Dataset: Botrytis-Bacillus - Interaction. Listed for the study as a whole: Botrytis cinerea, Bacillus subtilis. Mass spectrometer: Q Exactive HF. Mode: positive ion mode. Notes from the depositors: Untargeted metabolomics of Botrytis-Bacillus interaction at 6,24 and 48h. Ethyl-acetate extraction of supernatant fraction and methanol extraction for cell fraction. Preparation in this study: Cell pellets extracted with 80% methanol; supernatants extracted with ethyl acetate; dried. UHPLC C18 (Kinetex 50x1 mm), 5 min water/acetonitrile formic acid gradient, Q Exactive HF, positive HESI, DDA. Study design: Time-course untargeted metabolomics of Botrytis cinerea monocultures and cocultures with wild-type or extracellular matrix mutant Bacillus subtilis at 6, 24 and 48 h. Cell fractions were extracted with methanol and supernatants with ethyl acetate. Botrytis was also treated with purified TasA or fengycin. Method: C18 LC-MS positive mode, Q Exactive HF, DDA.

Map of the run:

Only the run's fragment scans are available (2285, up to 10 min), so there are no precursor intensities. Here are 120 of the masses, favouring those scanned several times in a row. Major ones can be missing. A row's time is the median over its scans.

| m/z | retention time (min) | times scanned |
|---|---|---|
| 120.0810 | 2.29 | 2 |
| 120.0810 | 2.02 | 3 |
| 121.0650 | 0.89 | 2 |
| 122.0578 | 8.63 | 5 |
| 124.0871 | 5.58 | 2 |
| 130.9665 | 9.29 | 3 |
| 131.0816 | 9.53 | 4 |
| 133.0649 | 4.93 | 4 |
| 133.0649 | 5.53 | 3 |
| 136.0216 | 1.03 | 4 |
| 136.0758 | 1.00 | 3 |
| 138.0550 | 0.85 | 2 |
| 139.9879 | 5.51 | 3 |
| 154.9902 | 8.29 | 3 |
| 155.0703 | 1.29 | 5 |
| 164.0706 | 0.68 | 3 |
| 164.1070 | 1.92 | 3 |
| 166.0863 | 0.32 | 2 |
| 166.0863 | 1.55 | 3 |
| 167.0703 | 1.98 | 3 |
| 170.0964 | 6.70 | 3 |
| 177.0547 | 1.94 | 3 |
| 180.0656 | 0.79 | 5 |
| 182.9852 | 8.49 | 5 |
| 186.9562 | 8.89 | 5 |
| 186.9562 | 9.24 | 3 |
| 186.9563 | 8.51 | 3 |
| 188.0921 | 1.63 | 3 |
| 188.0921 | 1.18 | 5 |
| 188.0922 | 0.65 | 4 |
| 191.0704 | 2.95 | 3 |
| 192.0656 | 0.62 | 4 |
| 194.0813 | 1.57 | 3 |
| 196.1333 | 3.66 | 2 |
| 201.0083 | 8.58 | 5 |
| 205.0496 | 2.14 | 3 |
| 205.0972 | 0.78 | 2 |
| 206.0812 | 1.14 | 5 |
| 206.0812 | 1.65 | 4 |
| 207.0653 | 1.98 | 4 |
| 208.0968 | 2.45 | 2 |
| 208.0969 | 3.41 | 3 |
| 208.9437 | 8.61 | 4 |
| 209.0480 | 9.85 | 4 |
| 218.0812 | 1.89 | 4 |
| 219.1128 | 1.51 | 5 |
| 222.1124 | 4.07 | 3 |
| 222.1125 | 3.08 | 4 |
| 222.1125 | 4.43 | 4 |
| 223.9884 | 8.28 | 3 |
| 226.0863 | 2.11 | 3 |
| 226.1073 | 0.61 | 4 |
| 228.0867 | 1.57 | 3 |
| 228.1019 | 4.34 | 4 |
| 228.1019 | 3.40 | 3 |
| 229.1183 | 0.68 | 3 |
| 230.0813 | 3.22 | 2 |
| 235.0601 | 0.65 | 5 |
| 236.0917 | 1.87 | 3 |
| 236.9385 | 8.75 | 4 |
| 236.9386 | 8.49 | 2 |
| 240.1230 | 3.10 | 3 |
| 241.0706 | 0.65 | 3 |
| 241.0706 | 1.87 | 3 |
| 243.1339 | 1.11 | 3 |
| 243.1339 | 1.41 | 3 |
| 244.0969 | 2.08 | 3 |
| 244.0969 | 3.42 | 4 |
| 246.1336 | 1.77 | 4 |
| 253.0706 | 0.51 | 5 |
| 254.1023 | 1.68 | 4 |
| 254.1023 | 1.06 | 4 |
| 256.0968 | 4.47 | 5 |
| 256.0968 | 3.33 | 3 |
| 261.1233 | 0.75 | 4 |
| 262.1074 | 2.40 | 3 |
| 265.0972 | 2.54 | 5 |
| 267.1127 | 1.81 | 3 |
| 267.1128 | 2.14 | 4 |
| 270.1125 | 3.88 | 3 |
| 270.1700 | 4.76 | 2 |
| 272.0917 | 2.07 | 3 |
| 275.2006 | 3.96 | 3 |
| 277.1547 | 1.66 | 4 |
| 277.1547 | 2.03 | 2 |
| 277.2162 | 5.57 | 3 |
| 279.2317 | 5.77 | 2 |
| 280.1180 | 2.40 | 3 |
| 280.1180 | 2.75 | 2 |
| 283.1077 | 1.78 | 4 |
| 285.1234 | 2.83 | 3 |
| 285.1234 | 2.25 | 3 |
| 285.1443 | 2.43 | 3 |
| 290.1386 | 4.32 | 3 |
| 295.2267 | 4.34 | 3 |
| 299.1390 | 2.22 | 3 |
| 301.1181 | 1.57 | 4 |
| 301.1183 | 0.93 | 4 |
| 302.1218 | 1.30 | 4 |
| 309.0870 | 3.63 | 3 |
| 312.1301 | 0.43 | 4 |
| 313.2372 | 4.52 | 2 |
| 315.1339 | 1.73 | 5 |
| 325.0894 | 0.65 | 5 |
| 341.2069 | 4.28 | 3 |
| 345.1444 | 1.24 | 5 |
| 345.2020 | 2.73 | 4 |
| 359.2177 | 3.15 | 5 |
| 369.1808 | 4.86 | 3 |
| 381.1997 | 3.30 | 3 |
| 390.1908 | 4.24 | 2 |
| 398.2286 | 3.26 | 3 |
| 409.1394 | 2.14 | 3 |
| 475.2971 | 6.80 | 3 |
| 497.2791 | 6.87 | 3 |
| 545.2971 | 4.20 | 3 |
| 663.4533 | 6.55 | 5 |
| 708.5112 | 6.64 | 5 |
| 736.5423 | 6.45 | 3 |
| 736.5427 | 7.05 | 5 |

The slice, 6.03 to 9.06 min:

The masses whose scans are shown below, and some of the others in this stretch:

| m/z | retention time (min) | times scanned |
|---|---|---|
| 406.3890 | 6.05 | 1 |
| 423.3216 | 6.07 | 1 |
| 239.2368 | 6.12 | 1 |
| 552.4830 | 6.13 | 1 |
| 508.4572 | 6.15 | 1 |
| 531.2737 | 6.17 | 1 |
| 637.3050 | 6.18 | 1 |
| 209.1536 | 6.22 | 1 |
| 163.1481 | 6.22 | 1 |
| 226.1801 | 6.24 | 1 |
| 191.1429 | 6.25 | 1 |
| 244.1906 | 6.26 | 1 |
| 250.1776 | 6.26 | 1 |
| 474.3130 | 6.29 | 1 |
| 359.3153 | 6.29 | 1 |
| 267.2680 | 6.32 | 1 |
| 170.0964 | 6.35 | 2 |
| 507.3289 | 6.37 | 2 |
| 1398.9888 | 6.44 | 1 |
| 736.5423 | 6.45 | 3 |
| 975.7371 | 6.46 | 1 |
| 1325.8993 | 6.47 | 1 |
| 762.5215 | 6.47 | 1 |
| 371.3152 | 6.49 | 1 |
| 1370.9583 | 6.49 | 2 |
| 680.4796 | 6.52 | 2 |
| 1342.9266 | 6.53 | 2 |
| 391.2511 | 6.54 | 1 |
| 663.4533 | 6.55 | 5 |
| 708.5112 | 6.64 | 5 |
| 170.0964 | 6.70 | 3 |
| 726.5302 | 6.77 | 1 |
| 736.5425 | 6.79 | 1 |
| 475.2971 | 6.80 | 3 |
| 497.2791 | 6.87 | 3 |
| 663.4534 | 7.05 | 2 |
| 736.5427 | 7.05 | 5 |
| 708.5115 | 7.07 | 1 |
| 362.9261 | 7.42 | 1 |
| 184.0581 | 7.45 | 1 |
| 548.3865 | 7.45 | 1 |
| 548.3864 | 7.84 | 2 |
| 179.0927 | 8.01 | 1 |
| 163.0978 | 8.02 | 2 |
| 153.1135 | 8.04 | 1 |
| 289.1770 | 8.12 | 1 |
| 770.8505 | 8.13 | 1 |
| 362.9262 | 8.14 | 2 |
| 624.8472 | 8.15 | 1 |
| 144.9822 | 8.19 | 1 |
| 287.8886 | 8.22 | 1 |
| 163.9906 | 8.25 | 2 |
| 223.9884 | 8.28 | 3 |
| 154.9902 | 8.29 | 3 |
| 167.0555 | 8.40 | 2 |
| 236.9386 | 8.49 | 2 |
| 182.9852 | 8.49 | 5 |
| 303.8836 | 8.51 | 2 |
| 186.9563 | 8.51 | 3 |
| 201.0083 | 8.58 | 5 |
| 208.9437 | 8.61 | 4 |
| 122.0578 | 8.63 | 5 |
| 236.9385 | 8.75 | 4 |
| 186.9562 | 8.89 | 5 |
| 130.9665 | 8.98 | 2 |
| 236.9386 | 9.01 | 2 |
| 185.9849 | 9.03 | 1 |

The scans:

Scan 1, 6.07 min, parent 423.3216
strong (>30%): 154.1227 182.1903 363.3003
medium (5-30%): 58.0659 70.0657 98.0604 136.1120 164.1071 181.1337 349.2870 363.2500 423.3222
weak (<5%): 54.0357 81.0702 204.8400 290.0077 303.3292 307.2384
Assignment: Best ion formula, uncertain: C24H43N2O4+. Estimated probability 0.79.

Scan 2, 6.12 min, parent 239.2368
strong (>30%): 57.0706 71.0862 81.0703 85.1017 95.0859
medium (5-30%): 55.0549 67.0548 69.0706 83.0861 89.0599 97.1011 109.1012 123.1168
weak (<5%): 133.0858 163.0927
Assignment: The ion is C16H31O+. Estimated probability 1.00. Likely class: Fatty Acyls.

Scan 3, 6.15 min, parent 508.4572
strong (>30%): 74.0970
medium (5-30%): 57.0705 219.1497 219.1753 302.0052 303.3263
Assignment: By mass alone: 74.0970 C4H12N+, 57.0705 C4H9+. No formula scored well. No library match.

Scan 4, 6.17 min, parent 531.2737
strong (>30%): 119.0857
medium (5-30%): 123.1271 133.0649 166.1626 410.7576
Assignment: Best ion formula, uncertain: C33H39O6+. Estimated probability 0.83.

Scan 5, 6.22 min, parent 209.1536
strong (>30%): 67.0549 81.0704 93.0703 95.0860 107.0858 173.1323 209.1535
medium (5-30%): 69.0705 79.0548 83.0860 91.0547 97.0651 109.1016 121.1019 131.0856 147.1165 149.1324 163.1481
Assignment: The ion is C13H21O2+. Estimated probability 1.00.

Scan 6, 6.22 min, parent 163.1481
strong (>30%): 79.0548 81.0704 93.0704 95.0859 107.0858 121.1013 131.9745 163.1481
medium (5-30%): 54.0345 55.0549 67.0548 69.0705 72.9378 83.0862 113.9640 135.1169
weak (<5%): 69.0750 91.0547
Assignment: The ion is C12H19+. Estimated probability 0.99.

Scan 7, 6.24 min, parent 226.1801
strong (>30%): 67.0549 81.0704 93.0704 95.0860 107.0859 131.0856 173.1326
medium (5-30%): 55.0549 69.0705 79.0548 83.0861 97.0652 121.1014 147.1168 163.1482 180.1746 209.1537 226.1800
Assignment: The ion is C13H24NO2+. Estimated probability 1.00.

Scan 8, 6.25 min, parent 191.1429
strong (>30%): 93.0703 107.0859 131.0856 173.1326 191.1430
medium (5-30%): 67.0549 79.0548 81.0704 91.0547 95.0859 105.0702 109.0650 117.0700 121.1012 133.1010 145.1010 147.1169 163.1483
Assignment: The ion is C13H19O+. Estimated probability 1.00.

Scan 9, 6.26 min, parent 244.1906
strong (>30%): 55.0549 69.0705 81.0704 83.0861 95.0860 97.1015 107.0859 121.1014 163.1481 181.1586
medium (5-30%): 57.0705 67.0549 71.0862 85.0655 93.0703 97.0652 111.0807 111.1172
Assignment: The ion is C13H26NO3+. Estimated probability 1.00. Likely class: Fatty Acyls.

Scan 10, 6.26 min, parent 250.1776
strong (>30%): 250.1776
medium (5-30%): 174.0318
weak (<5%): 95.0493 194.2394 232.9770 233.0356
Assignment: The ion is C13H25NNaO2+. Another ion of the same compound would help confirm this.

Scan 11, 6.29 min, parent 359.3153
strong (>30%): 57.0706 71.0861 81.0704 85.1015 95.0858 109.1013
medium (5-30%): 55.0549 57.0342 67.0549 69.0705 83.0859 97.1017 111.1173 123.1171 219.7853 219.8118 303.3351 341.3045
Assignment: [M+H]+ of MG 18:0, C21H42O4; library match, given at the level the spectrum supports. Belongs to monoacylglycerol.

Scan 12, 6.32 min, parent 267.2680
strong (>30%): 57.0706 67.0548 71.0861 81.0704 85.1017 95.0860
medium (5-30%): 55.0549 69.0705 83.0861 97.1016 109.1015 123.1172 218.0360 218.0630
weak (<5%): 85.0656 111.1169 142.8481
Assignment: The ion is C18H35O+. Estimated probability 1.00. Likely class: Fatty Acyls.

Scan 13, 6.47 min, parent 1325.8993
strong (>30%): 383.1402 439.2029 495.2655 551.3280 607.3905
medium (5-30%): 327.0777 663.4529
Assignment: [2M+H]+ of C42H63O4P, probably Tris(2,4-di-tert-butylphenyl)phosphate, CC(C)(C)c1ccc(OP(=O)(Oc2ccc(C(C)(C)C)cc2C(C)(C)C)Oc2ccc(C(C)(C)C)cc2C(C)(C)C)c(C(C)(C)C)c1. Estimated probability 0.80. Likely class: Organic phosphoric acids and derivatives. Another ion of the same compound would help confirm this.

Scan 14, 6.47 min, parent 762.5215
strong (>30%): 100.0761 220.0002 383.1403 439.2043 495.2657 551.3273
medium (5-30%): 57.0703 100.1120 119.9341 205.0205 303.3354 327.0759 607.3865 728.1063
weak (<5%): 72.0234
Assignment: By mass alone: 100.1120 C6H14N+, 100.0761 C5H10NO+, 57.0703 C4H9+. No formula scored well. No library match.

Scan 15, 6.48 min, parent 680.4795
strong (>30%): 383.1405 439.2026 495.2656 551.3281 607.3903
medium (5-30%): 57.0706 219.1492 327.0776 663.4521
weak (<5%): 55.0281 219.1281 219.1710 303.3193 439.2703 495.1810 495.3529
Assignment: Appears at about the same time as scan 13, and the two masses fit one molecule, C42H63O4P, as [2M+H]+ there and [M+NH4]+ here. [M+NH4]+ of C42H63O4P, probably Tris(2,4-di-tert-butylphenyl)phosphate, CC(C)(C)c1ccc(OP(=O)(Oc2ccc(C(C)(C)C)cc2C(C)(C)C)Oc2ccc(C(C)(C)C)cc2C(C)(C)C)c(C(C)(C)C)c1. Estimated probability 0.83. Likely class: Organic phosphoric acids and derivatives.
Structure candidates for C42H63O4P [M+NH4]+, most likely first:
  Tris(2,4-di-tert-butylphenyl)phosphate, CC(C)(C)c1ccc(OP(=O)(Oc2ccc(C(C)(C)C)cc2C(C)(C)C)Oc2ccc(C(C)(C)C)cc2C(C)(C)C)c(C(C)(C)C)c1 (83%)
  not listed (17%)

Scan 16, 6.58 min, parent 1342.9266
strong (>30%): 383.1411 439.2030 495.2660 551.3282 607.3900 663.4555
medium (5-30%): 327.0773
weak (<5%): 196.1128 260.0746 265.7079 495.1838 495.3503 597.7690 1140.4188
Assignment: Comes out with scan 13, and together they fit one molecule, C42H63O4P, as [2M+H]+ there and [2M+NH4]+ here. [2M+NH4]+ of C42H63O4P, probably Tris(2,4-di-tert-butylphenyl)phosphate, CC(C)(C)c1ccc(OP(=O)(Oc2ccc(C(C)(C)C)cc2C(C)(C)C)Oc2ccc(C(C)(C)C)cc2C(C)(C)C)c(C(C)(C)C)c1. Estimated probability 0.80. Likely class: Organic phosphoric acids and derivatives. Another ion of the same compound would help confirm this.

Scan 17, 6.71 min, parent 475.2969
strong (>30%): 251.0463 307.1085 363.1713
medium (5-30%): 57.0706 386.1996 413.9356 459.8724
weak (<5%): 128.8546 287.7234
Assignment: The ion is C28H44O4P+.

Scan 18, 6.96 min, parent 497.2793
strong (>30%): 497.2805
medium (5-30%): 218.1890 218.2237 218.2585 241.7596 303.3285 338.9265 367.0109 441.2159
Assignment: The ion is C28H43NaO4P+. Another ion of the same compound would help confirm this.

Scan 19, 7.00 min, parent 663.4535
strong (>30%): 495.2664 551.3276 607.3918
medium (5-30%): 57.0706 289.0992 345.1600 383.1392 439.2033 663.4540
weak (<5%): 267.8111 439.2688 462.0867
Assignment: Tris(2,4-di-tert-butylphenyl)phosphate, C42H63O4P, [M+H]+, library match (level 2). SMILES CC(C)(C)c1ccc(OP(=O)(Oc2ccc(C(C)(C)C)cc2C(C)(C)C)Oc2ccc(C(C)(C)C)cc2C(C)(C)C)c(C(C)(C)C)c1. (Organic phosphoric acids and derivatives)

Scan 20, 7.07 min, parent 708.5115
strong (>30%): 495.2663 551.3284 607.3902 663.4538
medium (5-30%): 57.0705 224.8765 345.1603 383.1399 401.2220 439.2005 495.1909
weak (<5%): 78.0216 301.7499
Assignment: Neutral losses: C2H7N to 663.4538. By mass alone: 57.0705 C4H9+. No formula scored well. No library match.

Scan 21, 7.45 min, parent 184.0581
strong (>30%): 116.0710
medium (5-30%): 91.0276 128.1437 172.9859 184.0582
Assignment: Best ion formula, uncertain: C6H11NNaO4+. Estimated probability 0.54.
Structure candidates for C6H11NO4 [M+Na]+, most likely first:
  Glutamic acid gamma methyl ester, COC(=O)CCC(N)C(=O)O (41%)
  not listed (59%)

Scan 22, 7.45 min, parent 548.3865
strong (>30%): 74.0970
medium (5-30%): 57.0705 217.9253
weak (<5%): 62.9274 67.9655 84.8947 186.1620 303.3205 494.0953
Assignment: By mass alone: 74.0970 C4H12N+, 57.0705 C4H9+. Candidate ion formulas, none certain: C32H55NO4P+, score 0.15. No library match.

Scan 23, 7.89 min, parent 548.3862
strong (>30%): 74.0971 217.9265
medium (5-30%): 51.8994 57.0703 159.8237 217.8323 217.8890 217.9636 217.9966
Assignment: By mass alone: 74.0971 C4H12N+, 57.0703 C4H9+. No formula scored well. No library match.

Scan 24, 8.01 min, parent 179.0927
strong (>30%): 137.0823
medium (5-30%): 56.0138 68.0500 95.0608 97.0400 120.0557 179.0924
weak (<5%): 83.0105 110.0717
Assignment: The ion is C8H11N4O+. Estimated probability 1.00.

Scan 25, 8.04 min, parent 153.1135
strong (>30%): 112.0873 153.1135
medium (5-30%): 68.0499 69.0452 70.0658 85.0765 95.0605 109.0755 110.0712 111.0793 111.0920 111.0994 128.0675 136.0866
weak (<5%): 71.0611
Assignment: The ion is C7H13N4+. Estimated probability 1.00.

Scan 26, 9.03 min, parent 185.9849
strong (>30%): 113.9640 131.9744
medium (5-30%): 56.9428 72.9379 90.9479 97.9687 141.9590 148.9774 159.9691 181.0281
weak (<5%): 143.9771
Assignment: Reads as inorganic or metal-containing ion. Estimated probability 0.80.

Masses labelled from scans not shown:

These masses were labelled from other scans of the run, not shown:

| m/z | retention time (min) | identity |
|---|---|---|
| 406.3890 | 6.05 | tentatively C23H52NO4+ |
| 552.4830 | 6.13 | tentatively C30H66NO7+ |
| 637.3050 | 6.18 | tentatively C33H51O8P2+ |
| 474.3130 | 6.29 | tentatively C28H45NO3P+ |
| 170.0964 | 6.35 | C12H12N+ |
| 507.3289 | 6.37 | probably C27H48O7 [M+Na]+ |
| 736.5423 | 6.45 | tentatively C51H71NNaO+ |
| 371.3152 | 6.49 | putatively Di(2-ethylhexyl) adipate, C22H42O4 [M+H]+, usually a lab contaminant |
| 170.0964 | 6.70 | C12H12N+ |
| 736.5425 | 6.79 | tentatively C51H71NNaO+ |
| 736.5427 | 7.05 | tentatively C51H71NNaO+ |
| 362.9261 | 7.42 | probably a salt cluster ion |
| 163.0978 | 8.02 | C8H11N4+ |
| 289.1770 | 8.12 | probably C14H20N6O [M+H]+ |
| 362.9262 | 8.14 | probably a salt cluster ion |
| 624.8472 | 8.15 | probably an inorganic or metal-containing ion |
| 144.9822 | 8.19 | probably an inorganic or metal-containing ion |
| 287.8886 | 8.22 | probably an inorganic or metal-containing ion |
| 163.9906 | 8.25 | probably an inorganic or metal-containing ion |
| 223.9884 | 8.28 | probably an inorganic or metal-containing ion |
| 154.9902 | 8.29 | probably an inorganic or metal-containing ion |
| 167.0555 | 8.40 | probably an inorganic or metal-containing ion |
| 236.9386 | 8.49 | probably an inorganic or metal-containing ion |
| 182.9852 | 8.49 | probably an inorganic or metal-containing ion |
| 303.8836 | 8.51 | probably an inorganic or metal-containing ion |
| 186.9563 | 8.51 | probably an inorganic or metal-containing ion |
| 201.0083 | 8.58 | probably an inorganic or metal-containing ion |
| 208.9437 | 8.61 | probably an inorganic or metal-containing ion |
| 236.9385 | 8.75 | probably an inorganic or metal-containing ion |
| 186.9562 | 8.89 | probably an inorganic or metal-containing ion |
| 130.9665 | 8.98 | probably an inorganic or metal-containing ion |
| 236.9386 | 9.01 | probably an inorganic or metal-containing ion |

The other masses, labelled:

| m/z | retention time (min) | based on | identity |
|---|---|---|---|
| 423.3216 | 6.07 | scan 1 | tentatively C24H43N2O4+ |
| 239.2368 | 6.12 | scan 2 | C16H31O+ |
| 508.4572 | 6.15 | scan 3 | no label |
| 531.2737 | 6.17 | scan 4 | tentatively C33H39O6+ |
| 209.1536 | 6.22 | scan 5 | C13H21O2+ |
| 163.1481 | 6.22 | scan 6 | C12H19+ |
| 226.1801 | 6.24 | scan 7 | C13H24NO2+ |
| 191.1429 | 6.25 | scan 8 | C13H19O+ |
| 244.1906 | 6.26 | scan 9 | C13H26NO3+ |
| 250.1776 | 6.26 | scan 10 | probably C13H25NNaO2+ |
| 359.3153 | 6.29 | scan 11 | putatively MG 18:0, C21H42O4 [M+H]+ |
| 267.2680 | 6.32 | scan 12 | C18H35O+ |
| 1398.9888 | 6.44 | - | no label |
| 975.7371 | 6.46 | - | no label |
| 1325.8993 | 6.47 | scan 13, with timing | probably [2M+H]+ of the molecule that gives 680.4796 (likely Tris(2,4-di-tert-butylphenyl)phosphate), usually a lab contaminant |
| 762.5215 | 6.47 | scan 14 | no label |
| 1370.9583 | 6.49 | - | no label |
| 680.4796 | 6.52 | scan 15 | likely Tris(2,4-di-tert-butylphenyl)phosphate, C42H63O4P [M+NH4]+, usually a lab contaminant |
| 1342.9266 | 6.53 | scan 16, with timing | probably [2M+NH4]+ of the molecule that gives 680.4796 (likely Tris(2,4-di-tert-butylphenyl)phosphate), usually a lab contaminant |
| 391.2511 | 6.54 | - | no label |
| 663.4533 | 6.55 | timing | probably [M+H]+ of the molecule that gives 680.4796 (likely Tris(2,4-di-tert-butylphenyl)phosphate), usually a lab contaminant |
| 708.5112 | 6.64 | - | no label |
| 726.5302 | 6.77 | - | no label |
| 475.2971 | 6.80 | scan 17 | probably C28H44O4P+ |
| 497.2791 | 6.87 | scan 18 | probably C28H43NaO4P+ |
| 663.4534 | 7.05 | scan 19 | putatively Tris(2,4-di-tert-butylphenyl)phosphate, C42H63O4P [M+H]+, usually a lab contaminant |
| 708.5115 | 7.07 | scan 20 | no label |
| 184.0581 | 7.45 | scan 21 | tentatively C6H11NNaO4+ |
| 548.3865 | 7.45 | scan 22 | no label |
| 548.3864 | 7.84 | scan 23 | no label |
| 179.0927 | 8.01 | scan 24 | C8H11N4O+ |
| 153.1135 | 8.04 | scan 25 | C7H13N4+ |
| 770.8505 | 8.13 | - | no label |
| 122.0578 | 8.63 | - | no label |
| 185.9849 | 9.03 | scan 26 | probably an inorganic or metal-containing ion |

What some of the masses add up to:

- At 6.52 min, 4 masses probably come from one molecule, likely Tris(2,4-di-tert-butylphenyl)phosphate (C42H63O4P), usually a lab contaminant: 680.4796 [M+NH4]+, 663.4533 [M+H]+, 1325.8993 [2M+H]+ and 1342.9266 [2M+NH4]+.